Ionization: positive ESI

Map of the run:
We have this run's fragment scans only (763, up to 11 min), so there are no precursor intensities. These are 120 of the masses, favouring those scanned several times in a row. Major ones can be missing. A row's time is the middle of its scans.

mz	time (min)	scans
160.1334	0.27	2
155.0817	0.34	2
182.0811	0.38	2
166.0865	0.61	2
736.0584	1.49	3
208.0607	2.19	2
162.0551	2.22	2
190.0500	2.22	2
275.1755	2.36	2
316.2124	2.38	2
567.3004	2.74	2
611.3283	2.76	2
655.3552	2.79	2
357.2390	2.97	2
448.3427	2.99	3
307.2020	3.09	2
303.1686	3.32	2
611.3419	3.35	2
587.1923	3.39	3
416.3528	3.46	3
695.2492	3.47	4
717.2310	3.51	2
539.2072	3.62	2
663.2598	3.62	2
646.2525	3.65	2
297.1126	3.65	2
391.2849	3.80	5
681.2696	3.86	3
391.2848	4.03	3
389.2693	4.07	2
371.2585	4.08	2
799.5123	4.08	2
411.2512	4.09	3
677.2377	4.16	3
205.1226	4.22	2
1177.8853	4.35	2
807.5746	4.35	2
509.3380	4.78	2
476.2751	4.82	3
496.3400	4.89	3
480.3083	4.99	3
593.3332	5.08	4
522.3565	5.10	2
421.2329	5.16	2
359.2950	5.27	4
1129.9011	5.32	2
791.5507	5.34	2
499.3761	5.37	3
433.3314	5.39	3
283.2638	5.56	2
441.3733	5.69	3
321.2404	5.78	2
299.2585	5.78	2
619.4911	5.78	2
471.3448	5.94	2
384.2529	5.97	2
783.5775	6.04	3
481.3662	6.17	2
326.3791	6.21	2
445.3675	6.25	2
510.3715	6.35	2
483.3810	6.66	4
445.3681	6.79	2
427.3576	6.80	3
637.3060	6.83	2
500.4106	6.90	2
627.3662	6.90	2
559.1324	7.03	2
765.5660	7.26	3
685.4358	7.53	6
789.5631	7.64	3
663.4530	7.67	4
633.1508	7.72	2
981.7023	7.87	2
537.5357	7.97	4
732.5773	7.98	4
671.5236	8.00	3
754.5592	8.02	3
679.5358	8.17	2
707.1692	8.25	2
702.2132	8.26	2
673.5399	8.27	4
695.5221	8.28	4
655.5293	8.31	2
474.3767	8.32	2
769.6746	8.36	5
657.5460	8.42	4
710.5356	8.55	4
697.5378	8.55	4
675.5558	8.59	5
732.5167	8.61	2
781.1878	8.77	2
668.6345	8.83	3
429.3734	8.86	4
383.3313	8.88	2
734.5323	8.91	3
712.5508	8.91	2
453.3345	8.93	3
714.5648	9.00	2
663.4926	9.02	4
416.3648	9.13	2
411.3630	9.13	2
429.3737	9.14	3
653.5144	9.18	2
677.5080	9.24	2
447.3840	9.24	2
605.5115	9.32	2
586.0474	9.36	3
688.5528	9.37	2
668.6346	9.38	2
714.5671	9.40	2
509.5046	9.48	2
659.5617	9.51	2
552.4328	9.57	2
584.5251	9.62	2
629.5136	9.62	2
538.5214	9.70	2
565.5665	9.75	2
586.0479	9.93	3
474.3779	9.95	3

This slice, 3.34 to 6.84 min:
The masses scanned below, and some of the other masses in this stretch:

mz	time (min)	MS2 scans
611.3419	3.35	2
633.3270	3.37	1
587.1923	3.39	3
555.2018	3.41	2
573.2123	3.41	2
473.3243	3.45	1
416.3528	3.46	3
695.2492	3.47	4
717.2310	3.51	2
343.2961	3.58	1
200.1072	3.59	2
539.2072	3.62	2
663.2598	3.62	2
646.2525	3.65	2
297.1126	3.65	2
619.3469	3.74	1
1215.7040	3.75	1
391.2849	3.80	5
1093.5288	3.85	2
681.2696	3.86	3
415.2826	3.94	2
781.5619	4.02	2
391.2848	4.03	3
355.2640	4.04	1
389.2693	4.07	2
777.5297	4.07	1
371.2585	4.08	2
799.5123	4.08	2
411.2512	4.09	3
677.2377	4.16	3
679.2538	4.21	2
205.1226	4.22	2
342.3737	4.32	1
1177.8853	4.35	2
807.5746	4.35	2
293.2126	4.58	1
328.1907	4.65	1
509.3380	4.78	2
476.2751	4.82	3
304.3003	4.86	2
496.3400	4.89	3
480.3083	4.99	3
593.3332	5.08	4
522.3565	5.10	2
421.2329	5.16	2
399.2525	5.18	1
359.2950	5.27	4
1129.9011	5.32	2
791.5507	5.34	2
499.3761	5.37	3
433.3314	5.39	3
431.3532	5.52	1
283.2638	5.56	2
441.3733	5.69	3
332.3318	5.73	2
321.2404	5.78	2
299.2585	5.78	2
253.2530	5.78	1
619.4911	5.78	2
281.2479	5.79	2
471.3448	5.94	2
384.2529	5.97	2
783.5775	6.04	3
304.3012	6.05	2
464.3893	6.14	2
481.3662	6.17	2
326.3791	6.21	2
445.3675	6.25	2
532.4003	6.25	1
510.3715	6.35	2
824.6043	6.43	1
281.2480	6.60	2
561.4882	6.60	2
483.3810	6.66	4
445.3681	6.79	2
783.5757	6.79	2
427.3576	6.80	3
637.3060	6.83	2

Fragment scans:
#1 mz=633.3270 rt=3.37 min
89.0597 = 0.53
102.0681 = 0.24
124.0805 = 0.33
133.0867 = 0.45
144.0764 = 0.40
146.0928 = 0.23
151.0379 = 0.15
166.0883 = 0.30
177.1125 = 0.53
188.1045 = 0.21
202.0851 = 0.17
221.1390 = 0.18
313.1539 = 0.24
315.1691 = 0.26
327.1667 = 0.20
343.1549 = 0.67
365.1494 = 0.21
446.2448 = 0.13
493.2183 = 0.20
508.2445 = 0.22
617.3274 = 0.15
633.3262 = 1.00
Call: Small ions: 146.0928 C5H12N3O2+, 133.0867 C6H13O3+, 89.0597 C4H9O2+.

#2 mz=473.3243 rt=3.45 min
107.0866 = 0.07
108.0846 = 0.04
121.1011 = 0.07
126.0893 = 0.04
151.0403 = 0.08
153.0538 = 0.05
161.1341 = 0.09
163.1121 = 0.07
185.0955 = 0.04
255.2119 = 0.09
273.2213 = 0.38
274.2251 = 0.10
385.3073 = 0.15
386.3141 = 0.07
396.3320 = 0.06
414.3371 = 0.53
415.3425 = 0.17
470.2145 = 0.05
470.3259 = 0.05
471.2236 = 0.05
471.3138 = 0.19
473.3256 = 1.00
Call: Small ions: 163.1121 C11H15O+, 121.1011 C9H13+.

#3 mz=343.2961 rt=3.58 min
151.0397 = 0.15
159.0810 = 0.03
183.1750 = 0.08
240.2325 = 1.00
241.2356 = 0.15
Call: Formula C19H38N2O3, ion [M+H]+. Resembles Lauramidopropyl betaine (CCCCCCCCCCCC(=O)NCCC[N+](C)(C)CC(=O)[O-]) but not peak for peak; possibly an isomer. Chain, branch and double-bond positions are not determined. Compound class: Carboxylic acids and derivatives.
Peak assignments:
m/z 183.1750 C12H23O+ (C7H16N2O2 lost)
m/z 240.2325 C15H30NO+ (C4H9NO2 lost)

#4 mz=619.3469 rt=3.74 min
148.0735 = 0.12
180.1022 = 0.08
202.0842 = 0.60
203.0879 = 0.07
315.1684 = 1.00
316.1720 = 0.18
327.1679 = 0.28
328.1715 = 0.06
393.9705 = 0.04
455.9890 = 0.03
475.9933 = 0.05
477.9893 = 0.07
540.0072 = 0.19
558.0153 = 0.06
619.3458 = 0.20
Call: Likely Stercobilinogen, CCC1C(=O)NC(Cc2[nH]c(Cc3[nH]c(CC4NC(=O)C(C)C4CC)c(C)c3CCC(=O)O)c(CCC(=O)O)c2C)C1C (C33H48N4O6, [M+Na]+).
Peak assignments:
m/z 148.0735 C7H11NNaO+
m/z 180.1022 C10H14NO2+
m/z 202.0842 C10H13NNaO2+
m/z 315.1684 C16H24N2NaO3+
m/z 619.3458 C33H48N4NaO6+ precursor
Chance of each structure for C33H48N4O6 [M+Na]+:
Stercobilinogen, CCC1C(=O)NC(Cc2[nH]c(Cc3[nH]c(CC4NC(=O)C(C)C4CC)c(C)c3CCC(=O)O)c(CCC(=O)O)c2C)C1C (0.71)
something else (0.29)

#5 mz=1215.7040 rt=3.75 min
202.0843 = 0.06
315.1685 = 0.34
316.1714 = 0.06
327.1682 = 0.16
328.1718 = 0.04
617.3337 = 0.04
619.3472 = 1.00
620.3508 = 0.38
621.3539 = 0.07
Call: Elutes with scan 4, and together they fit one molecule, C33H48N4O6, as [M+Na]+ there and [2M+Na]+ here. The ion is then C66H96N8NaO12+.

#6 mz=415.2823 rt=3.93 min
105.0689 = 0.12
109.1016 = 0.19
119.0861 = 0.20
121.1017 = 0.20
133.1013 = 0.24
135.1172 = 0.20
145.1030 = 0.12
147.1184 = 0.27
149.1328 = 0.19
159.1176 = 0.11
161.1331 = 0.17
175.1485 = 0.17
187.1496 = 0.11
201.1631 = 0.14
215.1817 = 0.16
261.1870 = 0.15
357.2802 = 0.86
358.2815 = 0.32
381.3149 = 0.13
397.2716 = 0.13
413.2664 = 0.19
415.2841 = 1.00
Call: The ion is C24H40NaO4+. Likely class: Steroids and steroid derivatives. May be an in-source fragment.
Peak assignments:
m/z 109.1016 C8H13+
m/z 119.0861 C9H11+
m/z 121.1017 C9H13+
m/z 133.1013 C10H13+
m/z 135.1172 C10H15+
m/z 149.1328 C11H17+
m/z 159.1176 C12H15+
m/z 161.1331 C12H17+
m/z 175.1485 C13H19+
m/z 357.2802 C24H37O2+
m/z 397.2716 C24H38NaO3+ (H2O lost)
m/z 415.2841 C24H40NaO4+ precursor

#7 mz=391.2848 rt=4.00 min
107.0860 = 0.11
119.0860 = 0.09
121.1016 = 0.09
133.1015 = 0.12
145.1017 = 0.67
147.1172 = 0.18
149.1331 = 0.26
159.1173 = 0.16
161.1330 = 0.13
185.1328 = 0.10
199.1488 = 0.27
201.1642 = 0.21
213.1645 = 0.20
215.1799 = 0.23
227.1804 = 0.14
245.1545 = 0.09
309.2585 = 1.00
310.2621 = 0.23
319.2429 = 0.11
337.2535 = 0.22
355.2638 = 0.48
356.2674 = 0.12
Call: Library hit: 12-Ketolithocholic acid; C24H38O4; [M+H]+; CC(CCC(=O)O)C1CCC2C3CCC4CC(O)CCC4(C)C3CC(=O)C12C. A positional isomer or stereoisomer could give the same spectrum. Belongs to Steroids and steroid derivatives.
Peak assignments:
m/z 107.0860 C8H11+
m/z 119.0860 C9H11+
m/z 121.1016 C9H13+
m/z 133.1015 C10H13+
m/z 145.1017 C11H13+
m/z 147.1172 C11H15+
m/z 149.1331 C11H17+
m/z 159.1173 C12H15+
m/z 161.1330 C12H17+
m/z 185.1328 C14H17+
m/z 199.1488 C15H19+ (C9H20O4 lost)
m/z 201.1642 C15H21+ (C9H18O4 lost)
m/z 213.1645 C16H21+ (C8H18O4 lost)
m/z 215.1799 C16H23+ (C8H16O4 lost)
m/z 227.1804 C17H23+ (C7H16O4 lost)
m/z 245.1545 C16H21O2+ (C8H18O2 lost)
m/z 309.2585 C23H33+
m/z 319.2429 C24H31+
m/z 337.2535 C24H33O+ (3 H2O lost)
m/z 355.2638 C24H35O2+ (2 H2O lost)

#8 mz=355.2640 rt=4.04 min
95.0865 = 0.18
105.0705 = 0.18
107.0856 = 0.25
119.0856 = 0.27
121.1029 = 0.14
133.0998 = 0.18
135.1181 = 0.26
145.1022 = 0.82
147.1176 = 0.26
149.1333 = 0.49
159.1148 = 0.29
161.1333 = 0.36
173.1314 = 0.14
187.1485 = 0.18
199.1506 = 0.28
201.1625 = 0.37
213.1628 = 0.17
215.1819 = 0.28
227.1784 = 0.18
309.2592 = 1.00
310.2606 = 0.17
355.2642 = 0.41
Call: Elutes with scan 7, and together they fit one molecule, C24H38O4, as [M+H]+ there and [M+H-2H2O]+ here. The ion is then C24H35O2+.
Peak assignments:
m/z 95.0865 C7H11+
m/z 105.0705 C8H9+
m/z 107.0856 C8H11+
m/z 119.0856 C9H11+
m/z 135.1181 C10H15+
m/z 145.1022 C11H13+
m/z 147.1176 C11H15+
m/z 149.1333 C11H17+
m/z 161.1333 C12H17+ (C12H18O2 lost)
m/z 187.1485 C14H19+ (C10H16O2 lost)
m/z 309.2592 C23H33+ (CH2O2 lost)
m/z 355.2642 C24H35O2+ precursor

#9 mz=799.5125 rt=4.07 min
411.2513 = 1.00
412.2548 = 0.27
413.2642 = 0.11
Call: The ion is C48H72NaO8+. Likely class: Steroids and steroid derivatives.
Peak assignments:
m/z 411.2513 C24H36NaO4+

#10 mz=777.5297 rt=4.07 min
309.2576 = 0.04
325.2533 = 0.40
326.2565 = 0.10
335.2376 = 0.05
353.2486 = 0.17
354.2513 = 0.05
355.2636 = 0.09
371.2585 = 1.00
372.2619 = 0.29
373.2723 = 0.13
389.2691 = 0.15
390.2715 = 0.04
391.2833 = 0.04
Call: The ion is C48H73O8+. Likely class: Steroids and steroid derivatives.
Peak assignments:
m/z 309.2576 C23H33+
m/z 325.2533 C23H33O+
m/z 335.2376 C24H31O+
m/z 353.2486 C24H33O2+
m/z 355.2636 C24H35O2+
m/z 371.2585 C24H35O3+
m/z 389.2691 C24H37O4+

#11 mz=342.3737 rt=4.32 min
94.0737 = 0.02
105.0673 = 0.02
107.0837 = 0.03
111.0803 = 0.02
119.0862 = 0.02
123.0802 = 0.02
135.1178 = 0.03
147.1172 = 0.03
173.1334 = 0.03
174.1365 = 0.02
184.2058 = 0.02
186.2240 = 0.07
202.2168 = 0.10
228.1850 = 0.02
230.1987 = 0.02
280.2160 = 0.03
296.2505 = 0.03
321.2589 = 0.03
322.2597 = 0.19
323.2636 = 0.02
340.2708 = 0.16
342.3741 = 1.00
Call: The ion is C22H48NO+. A better scan would help confirm this.

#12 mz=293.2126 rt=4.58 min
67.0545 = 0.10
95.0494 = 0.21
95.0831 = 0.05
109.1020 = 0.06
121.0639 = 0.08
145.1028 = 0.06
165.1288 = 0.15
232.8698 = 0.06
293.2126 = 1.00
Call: Best ion formula, uncertain: C18H29O3+. A better scan would help confirm this.

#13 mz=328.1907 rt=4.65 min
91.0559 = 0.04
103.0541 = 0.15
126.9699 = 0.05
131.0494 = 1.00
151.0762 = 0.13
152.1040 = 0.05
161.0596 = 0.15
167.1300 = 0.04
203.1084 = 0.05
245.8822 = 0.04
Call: The ion is C20H26NO3+. Likely class: Benzodioxoles.
Peak assignments:
m/z 103.0541 C8H7+
m/z 131.0494 C9H7O+ (C11H19NO2 lost)
m/z 151.0762 C9H11O2+ (C11H15NO lost)
m/z 161.0596 C10H9O2+ (C10H17NO lost)

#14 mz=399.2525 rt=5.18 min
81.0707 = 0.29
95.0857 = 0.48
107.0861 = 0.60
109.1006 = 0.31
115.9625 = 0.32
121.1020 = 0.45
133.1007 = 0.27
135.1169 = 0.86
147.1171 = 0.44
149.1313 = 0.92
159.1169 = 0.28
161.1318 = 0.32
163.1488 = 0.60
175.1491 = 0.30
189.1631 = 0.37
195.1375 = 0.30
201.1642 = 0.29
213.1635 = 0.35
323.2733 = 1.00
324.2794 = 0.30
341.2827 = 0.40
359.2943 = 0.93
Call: Best ion formula, uncertain: C18H40O7P+. This ion alone may not settle the call.
Peak assignments:
m/z 81.0707 C6H9+
m/z 95.0857 C7H11+
m/z 107.0861 C8H11+
m/z 109.1006 C8H13+
m/z 121.1020 C9H13+
m/z 133.1007 C10H13+
m/z 135.1169 C10H15+
m/z 147.1171 C11H15+
m/z 159.1169 C12H15+
m/z 161.1318 C12H17+
m/z 163.1488 C12H19+
m/z 175.1491 C13H19+
m/z 195.1375 C12H19O2+
m/z 201.1642 C15H21+
m/z 213.1635 C16H21+

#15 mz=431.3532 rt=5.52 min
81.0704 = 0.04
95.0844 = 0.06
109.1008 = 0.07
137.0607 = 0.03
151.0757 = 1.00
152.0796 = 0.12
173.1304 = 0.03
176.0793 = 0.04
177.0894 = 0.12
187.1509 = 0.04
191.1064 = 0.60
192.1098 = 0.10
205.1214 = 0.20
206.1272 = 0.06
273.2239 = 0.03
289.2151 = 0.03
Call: Ranked ion formulas (unconfirmed): C28H47O3+ 0.55. Assuming C28H47O3+: assigned product ions: 191.1064 C12H15O2+, 151.0757 C9H11O2+, 109.1008 C8H13+.

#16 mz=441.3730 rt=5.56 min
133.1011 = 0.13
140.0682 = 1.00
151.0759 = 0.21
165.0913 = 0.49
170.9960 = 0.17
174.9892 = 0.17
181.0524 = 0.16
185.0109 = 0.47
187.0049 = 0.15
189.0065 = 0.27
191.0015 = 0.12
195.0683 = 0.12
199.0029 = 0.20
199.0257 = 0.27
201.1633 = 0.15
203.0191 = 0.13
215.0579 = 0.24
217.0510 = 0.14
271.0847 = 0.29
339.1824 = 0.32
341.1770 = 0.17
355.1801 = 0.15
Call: Best ion formula, uncertain: C30H49O2+. Some main peaks are unassigned, so the spectrum may be mixed.

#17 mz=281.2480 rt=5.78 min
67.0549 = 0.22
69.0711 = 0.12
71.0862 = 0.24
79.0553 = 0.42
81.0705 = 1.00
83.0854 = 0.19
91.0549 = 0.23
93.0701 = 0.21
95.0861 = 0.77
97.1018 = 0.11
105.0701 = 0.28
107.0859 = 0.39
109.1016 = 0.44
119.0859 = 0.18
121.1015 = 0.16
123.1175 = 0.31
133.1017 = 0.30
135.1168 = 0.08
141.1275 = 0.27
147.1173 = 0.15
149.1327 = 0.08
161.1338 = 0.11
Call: The ion is C18H33O2+. Likely class: Fatty Acyls.
Peak assignments:
m/z 67.0549 C5H7+
m/z 71.0862 C5H11+
m/z 79.0553 C6H7+
m/z 81.0705 C6H9+
m/z 83.0854 C6H11+ (C12H22O2 lost)
m/z 91.0549 C7H7+
m/z 93.0701 C7H9+ (C11H24O2 lost)
m/z 95.0861 C7H11+ (C11H22O2 lost)
m/z 97.1018 C7H13+ (C11H20O2 lost)
m/z 105.0701 C8H9+
m/z 107.0859 C8H11+ (C10H22O2 lost)
m/z 109.1016 C8H13+ (C10H20O2 lost)
m/z 119.0859 C9H11+
m/z 121.1015 C9H13+ (C9H20O2 lost)
m/z 123.1175 C9H15+ (C9H18O2 lost)
m/z 133.1017 C10H13+
m/z 135.1168 C10H15+ (C8H18O2 lost)
m/z 141.1275 C9H17O+ (C9H16O lost)
m/z 147.1173 C11H15+
m/z 149.1327 C11H17+ (C7H16O2 lost)

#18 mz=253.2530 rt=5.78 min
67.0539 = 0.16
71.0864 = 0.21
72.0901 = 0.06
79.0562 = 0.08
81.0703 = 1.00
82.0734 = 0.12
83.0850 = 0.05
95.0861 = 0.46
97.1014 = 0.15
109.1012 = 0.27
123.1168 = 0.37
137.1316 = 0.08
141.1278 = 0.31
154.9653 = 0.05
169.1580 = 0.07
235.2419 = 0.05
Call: The ion is C17H33O+.
Peak assignments:
m/z 67.0539 C5H7+ (C12H26O lost)
m/z 71.0864 C5H11+ (C12H22O lost)
m/z 81.0703 C6H9+ (C11H24O lost)
m/z 83.0850 C6H11+ (C11H22O lost)
m/z 95.0861 C7H11+ (C10H22O lost)
m/z 97.1014 C7H13+ (C10H20O lost)
m/z 109.1012 C8H13+ (C9H20O lost)
m/z 123.1168 C9H15+ (C8H18O lost)
m/z 141.1278 C9H17O+ (C8H16 lost)
m/z 235.2419 C17H31+ (H2O lost)

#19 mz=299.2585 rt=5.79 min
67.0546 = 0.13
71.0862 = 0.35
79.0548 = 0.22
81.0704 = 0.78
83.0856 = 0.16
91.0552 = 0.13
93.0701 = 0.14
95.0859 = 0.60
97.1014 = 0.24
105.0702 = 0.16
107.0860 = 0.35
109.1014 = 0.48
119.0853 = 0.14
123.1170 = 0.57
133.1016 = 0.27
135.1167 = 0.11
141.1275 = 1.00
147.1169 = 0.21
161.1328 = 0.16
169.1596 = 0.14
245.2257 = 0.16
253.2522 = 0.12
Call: [M+H]+ of C18H34O3; best candidate, uncertain: 10-Oxooctadecanoic acid, CCCCCCCCC(=O)CCCCCCCCC(=O)O. Likely class: Fatty Acyls.
Peak assignments:
m/z 67.0546 C5H7+
m/z 71.0862 C5H11+
m/z 79.0548 C6H7+
m/z 81.0704 C6H9+
m/z 83.0856 C6H11+
m/z 91.0552 C7H7+
m/z 93.0701 C7H9+
m/z 95.0859 C7H11+
m/z 97.1014 C7H13+
m/z 105.0702 C8H9+
m/z 107.0860 C8H11+
m/z 109.1014 C8H13+ (C10H22O3 lost)
m/z 119.0853 C9H11+
m/z 123.1170 C9H15+ (C9H20O3 lost)
m/z 133.1016 C10H13+
m/z 135.1167 C10H15+
m/z 141.1275 C9H17O+ (C9H18O2 lost)
m/z 147.1169 C11H15+
m/z 161.1328 C12H17+
m/z 169.1596 C11H21O+ (C7H14O2 lost)
m/z 253.2522 C17H33O+ (CH2O2 lost)
Chance of each structure for C18H34O3 [M+H]+:
10-Oxooctadecanoic acid, CCCCCCCCC(=O)CCCCCCCCC(=O)O (0.65)
something else (0.35)

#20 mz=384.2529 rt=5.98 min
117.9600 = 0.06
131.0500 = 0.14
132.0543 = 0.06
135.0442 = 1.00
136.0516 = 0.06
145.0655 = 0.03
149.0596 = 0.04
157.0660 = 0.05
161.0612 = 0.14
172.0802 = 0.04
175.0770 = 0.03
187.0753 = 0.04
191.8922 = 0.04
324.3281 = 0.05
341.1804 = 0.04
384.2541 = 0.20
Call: The ion is C24H34NO3+. Likely class: Benzodioxoles.
Peak assignments:
m/z 131.0500 C9H7O+
m/z 135.0442 C8H7O2+
m/z 157.0660 C11H9O+
m/z 384.2541 C24H34NO3+ precursor

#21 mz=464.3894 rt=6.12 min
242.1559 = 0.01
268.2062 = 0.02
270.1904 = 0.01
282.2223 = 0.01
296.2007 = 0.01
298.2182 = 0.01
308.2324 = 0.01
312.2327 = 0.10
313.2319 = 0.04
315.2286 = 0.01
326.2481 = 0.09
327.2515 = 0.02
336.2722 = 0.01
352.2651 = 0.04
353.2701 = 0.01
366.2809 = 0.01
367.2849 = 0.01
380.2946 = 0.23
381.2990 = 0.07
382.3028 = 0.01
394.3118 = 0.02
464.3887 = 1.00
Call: Ion C32H50NO+, likely [M+H]+ of C32H49NO; structure open.
Peak assignments:
m/z 268.2062 C19H26N+ (C13H24O lost)
m/z 282.2223 C20H28N+ (C12H22O lost)
m/z 296.2007 C20H26NO+ (C12H24 lost)
m/z 298.2182 C20H28NO+ (C12H22 lost)
m/z 312.2327 C21H30NO+ (C11H20 lost)
m/z 326.2481 C22H32NO+ (C10H18 lost)
m/z 352.2651 C24H34NO+ (C8H16 lost)
m/z 366.2809 C25H36NO+ (C7H14 lost)
m/z 380.2946 C26H38NO+ (C6H12 lost)
m/z 394.3118 C27H40NO+ (C5H10 lost)
m/z 464.3887 C32H50NO+ precursor

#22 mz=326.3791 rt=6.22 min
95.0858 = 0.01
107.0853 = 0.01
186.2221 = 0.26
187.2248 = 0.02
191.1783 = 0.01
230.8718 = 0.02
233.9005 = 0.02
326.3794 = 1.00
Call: Didecyl-dimethylammonium, CCCCCCCCCC[N+](C)(C)CCCCCCCCCC or a close isomer (C22H48N, [M]+). Likely class: Organonitrogen compounds.
Peak assignments:
m/z 186.2221 C12H28N+ (C10H20 lost)
m/z 326.3794 C22H48N+ precursor

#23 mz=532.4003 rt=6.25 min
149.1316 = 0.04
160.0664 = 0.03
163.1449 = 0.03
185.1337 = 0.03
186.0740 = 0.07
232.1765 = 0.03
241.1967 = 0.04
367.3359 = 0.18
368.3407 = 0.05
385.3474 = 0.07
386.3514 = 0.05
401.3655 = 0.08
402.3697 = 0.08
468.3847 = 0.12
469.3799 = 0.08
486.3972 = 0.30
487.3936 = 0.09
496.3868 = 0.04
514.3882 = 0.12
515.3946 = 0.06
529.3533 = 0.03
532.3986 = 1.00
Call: The ion is C32H54NO5+.

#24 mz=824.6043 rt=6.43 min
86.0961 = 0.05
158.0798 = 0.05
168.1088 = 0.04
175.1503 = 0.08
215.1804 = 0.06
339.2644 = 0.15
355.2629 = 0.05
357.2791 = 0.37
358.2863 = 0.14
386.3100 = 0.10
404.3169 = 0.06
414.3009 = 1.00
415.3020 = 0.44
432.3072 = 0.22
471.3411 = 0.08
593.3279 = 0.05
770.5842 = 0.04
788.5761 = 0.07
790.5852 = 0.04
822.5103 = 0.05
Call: Ion C50H82NO8+, likely [M+H]+ of C50H81NO8; structure open. Likely class: Steroids and steroid derivatives.
Peak assignments:
m/z 86.0961 C5H12N+
m/z 215.1804 C16H23+
m/z 355.2629 C24H35O2+
m/z 357.2791 C24H37O2+
m/z 358.2863 C24H38O2+•
m/z 404.3169 C25H42NO3+
m/z 414.3009 C26H40NO3+

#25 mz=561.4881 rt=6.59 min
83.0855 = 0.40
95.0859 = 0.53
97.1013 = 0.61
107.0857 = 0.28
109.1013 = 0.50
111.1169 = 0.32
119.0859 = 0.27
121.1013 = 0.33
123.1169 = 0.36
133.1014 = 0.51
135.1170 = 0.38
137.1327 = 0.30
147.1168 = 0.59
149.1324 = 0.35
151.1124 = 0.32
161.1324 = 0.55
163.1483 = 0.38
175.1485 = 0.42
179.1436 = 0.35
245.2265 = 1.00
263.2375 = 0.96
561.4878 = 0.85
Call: The ion is C36H65O4+. Likely class: Fatty Acyls.
Peak assignments:
m/z 83.0855 C6H11+
m/z 95.0859 C7H11+
m/z 97.1013 C7H13+
m/z 107.0857 C8H11+
m/z 109.1013 C8H13+
m/z 111.1169 C8H15+
m/z 119.0859 C9H11+
m/z 121.1013 C9H13+
m/z 123.1169 C9H15+
m/z 133.1014 C10H13+
m/z 135.1170 C10H15+
m/z 137.1327 C10H17+
m/z 147.1168 C11H15+
m/z 149.1324 C11H17+
m/z 151.1124 C10H15O+
m/z 161.1324 C12H17+
m/z 163.1483 C12H19+
m/z 175.1485 C13H19+
m/z 179.1436 C12H19O+
m/z 245.2265 C18H29+
m/z 263.2375 C18H31O+
m/z 561.4878 C36H65O4+ precursor

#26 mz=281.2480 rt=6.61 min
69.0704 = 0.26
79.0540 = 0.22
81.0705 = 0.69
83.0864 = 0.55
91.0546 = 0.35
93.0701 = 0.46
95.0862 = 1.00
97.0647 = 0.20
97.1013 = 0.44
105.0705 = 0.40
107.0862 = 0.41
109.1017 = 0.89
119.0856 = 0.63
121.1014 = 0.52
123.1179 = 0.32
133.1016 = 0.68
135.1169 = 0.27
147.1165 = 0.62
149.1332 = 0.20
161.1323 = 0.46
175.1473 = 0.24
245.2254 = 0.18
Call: The ion is C18H33O2+. Likely class: Fatty Acyls.
Peak assignments:
m/z 69.0704 C5H9+
m/z 79.0540 C6H7+
m/z 81.0705 C6H9+
m/z 83.0864 C6H11+ (C12H22O2 lost)
m/z 91.0546 C7H7+
m/z 93.0701 C7H9+ (C11H24O2 lost)
m/z 95.0862 C7H11+ (C11H22O2 lost)
m/z 97.0647 C6H9O+ (C12H24O lost)
m/z 97.1013 C7H13+ (C11H20O2 lost)
m/z 105.0705 C8H9+
m/z 107.0862 C8H11+ (C10H22O2 lost)
m/z 109.1017 C8H13+ (C10H20O2 lost)
m/z 119.0856 C9H11+
m/z 121.1014 C9H13+ (C9H20O2 lost)
m/z 123.1179 C9H15+ (C9H18O2 lost)
m/z 133.1016 C10H13+
m/z 135.1169 C10H15+ (C8H18O2 lost)
m/z 147.1165 C11H15+
m/z 149.1332 C11H17+ (C7H16O2 lost)

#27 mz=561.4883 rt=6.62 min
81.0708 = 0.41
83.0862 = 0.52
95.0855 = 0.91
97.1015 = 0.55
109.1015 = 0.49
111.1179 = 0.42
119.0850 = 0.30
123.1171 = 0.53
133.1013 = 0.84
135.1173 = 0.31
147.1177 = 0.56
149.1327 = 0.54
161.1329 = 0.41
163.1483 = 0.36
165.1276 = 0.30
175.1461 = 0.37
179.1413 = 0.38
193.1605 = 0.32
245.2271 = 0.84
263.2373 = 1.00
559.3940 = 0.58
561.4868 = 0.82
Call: The ion is C36H65O4+. Likely class: Fatty Acyls.
Peak assignments:
m/z 81.0708 C6H9+
m/z 83.0862 C6H11+
m/z 95.0855 C7H11+
m/z 97.1015 C7H13+
m/z 109.1015 C8H13+
m/z 111.1179 C8H15+
m/z 119.0850 C9H11+
m/z 123.1171 C9H15+
m/z 133.1013 C10H13+
m/z 135.1173 C10H15+
m/z 147.1177 C11H15+
m/z 149.1327 C11H17+
m/z 161.1329 C12H17+
m/z 163.1483 C12H19+
m/z 165.1276 C11H17O+
m/z 245.2271 C18H29+
m/z 263.2373 C18H31O+
m/z 561.4868 C36H65O4+ precursor

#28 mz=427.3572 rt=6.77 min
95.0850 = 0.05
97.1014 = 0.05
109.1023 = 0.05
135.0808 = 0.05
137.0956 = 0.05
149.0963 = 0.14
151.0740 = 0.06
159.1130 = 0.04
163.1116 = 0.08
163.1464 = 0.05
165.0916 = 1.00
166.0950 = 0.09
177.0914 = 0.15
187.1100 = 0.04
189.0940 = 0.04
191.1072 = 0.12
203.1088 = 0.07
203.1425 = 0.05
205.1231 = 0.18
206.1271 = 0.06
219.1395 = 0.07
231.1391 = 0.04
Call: The ion is C29H47O2+. Likely class: Prenol lipids.
Peak assignments:
m/z 95.0850 C7H11+
m/z 97.1014 C7H13+
m/z 109.1023 C8H13+
m/z 135.0808 C9H11O+
m/z 137.0956 C9H13O+
m/z 149.0963 C10H13O+
m/z 163.1116 C11H15O+
m/z 165.0916 C10H13O2+
m/z 177.0914 C11H13O2+
m/z 191.1072 C12H15O2+
m/z 203.1425 C14H19O+
m/z 205.1231 C13H17O2+
m/z 231.1391 C15H19O2+ (C14H28 lost)
Chance of each structure for C29H46O2 [M+H]+:
CC(C)=CCCC(C)=CCCC(C)CCCC1(C)CCc2c(C)c(O)c(C)c(C)c2O1 (0.48)
something else (0.52)

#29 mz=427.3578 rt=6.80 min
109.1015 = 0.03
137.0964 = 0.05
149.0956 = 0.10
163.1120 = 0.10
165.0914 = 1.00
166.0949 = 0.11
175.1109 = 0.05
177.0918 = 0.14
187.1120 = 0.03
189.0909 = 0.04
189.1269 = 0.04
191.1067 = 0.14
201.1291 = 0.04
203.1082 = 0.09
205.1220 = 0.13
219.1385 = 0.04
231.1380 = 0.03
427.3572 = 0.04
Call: The ion is C29H47O2+. Likely class: Prenol lipids.
Peak assignments:
m/z 137.0964 C9H13O+
m/z 149.0956 C10H13O+
m/z 163.1120 C11H15O+
m/z 165.0914 C10H13O2+
m/z 177.0918 C11H13O2+
m/z 189.0909 C12H13O2+
m/z 191.1067 C12H15O2+
m/z 205.1220 C13H17O2+
m/z 427.3572 C29H47O2+ precursor
Chance of each structure for C29H46O2 [M+H]+:
CC(C)=CCCC(C)=CCCC(C)CCCC1(C)CCc2c(C)c(O)c(C)c(C)c2O1 (0.48)
something else (0.52)

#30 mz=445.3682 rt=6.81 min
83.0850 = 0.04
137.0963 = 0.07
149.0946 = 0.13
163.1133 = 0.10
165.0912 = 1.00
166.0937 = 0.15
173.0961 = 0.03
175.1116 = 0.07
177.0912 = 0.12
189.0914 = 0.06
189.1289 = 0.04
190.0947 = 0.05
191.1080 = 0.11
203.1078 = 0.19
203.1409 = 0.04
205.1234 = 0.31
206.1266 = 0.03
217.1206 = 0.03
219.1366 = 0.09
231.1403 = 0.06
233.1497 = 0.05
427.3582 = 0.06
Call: The ion is C29H49O3+. Likely class: Prenol lipids.
Peak assignments:
m/z 83.0850 C6H11+
m/z 137.0963 C9H13O+
m/z 165.0912 C10H13O2+
m/z 175.1116 C12H15O+
m/z 177.0912 C11H13O2+
m/z 189.0914 C12H13O2+
m/z 191.1080 C12H15O2+
m/z 203.1078 C13H15O2+
m/z 205.1234 C13H17O2+
m/z 427.3582 C29H47O2+ (H2O lost)
Chance of each structure for C29H48O3 [M+H]+:
Cc1c(C)c2c(c(C)c1O)CC(=O)C(C)(CCCC(C)CCCC(C)CCCC(C)C)O2 (0.07)
Cc1c(C)c2c(c(C)c1O)CCC(C)(CCCC(C)CCCC(C)CCCC(C)C=O)O2 (in silico) (0.05)
something else (0.88)

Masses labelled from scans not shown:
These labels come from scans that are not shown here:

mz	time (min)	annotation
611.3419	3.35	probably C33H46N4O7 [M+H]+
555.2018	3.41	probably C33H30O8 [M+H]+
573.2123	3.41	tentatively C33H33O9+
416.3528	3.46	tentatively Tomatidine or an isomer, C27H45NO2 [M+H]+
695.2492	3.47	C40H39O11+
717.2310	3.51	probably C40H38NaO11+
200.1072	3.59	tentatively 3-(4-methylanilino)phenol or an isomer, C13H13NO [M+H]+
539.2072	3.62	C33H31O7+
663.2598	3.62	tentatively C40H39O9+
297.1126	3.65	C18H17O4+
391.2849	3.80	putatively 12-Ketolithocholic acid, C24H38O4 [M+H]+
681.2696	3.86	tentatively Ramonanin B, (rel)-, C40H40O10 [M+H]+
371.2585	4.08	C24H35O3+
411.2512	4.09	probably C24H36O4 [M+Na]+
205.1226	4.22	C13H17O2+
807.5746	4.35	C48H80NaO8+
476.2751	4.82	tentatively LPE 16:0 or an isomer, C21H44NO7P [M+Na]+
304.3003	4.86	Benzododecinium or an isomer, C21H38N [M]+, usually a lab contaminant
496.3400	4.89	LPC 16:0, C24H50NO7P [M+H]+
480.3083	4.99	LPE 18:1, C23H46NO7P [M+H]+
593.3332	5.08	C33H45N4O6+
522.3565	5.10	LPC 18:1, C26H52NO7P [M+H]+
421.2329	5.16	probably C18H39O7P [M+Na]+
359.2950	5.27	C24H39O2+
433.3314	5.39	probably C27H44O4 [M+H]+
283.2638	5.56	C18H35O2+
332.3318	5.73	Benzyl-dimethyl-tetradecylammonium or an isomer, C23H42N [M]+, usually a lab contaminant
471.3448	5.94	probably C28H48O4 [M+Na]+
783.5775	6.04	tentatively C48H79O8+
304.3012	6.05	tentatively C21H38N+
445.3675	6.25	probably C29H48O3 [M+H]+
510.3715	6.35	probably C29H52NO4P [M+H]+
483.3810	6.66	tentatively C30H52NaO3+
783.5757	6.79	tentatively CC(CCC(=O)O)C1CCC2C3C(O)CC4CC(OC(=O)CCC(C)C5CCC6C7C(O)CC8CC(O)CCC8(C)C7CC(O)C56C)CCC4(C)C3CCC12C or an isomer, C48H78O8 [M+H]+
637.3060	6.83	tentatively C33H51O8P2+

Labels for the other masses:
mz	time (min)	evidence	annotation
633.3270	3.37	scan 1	unlabelled
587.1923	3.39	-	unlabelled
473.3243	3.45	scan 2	unlabelled
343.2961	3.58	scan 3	tentatively Lauramidopropyl betaine or an isomer, C19H38N2O3 [M+H]+, usually a lab contaminant
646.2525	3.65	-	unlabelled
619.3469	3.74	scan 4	likely Stercobilinogen, C33H48N4O6 [M+Na]+
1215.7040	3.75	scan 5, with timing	probably [2M+Na]+ of the molecule that gives 619.3469 (likely Stercobilinogen)
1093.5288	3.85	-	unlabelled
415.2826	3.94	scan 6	C24H40NaO4+
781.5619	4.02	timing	probably [2M+H]+ of the molecule that gives 391.2848 (putatively 12-Ketolithocholic acid)
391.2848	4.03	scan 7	putatively 12-Ketolithocholic acid, C24H38O4 [M+H]+
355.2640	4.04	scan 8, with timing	probably [M+H-2H2O]+ of the molecule that gives 391.2848 (putatively 12-Ketolithocholic acid)
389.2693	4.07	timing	probably [M+H]+ of the molecule that gives 411.2512 (C24H36O4)
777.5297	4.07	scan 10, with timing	probably [2M+H]+ of the molecule that gives 411.2512 (C24H36O4)
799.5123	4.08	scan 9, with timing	probably [2M+Na]+ of the molecule that gives 411.2512 (C24H36O4)
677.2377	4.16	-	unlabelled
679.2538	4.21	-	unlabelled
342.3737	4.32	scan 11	probably C22H48NO+
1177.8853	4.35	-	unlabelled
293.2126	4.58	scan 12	tentatively C18H29O3+
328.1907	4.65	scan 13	C20H26NO3+
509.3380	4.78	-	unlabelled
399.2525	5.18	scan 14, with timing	probably [M+H]+ of the molecule that gives 421.2329 (C18H39O7P)
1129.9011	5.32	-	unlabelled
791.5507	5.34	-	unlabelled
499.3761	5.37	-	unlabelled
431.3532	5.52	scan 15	unlabelled
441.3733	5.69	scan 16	tentatively C30H49O2+ (the spectrum may be mixed)
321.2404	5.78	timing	probably [M+Na]+ of the molecule that gives 299.2585 (tentatively 10-Oxooctadecanoic acid)
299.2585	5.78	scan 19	tentatively 10-Oxooctadecanoic acid, C18H34O3 [M+H]+
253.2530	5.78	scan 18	C17H33O+
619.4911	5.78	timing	probably [2M+Na]+ of the molecule that gives 299.2585 (tentatively 10-Oxooctadecanoic acid)
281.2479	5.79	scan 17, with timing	probably [M+H-H2O]+ of the molecule that gives 299.2585 (tentatively 10-Oxooctadecanoic acid)
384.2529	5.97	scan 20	C24H34NO3+
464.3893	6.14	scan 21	probably C32H49NO [M+H]+
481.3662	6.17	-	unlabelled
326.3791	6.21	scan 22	Didecyl-dimethylammonium or an isomer, C22H48N [M]+, usually a lab contaminant
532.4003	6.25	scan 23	probably C32H54NO5+
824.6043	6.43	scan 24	probably C50H81NO8 [M+H]+
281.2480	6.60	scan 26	C18H33O2+
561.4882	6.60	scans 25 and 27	C36H65O4+
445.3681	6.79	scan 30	C29H49O3+
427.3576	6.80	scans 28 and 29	C29H47O2+

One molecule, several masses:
- At 3.74 min, 2 masses probably come from one molecule, likely Stercobilinogen (C33H48N4O6): 619.3469 [M+Na]+ and 1215.7040 [2M+Na]+.
- At 4.03 min, 3 masses probably come from one molecule, putatively 12-Ketolithocholic acid (C24H38O4): 391.2848 [M+H]+, 355.2640 [M+H-2H2O]+ and 781.5619 [2M+H]+.
- At 4.09 min, 4 masses probably come from one molecule, C24H36O4: 411.2512 [M+Na]+, 389.2693 [M+H]+, 777.5297 [2M+H]+ and 799.5123 [2M+Na]+.
- At 5.16 min, 2 masses probably come from one molecule, C18H39O7P: 421.2329 [M+Na]+ and 399.2525 [M+H]+.
- At 5.78 min, 4 masses probably come from one molecule, tentatively 10-Oxooctadecanoic acid (C18H34O3): 299.2585 [M+H]+, 321.2404 [M+Na]+, 281.2479 [M+H-H2O]+ and 619.4911 [2M+Na]+.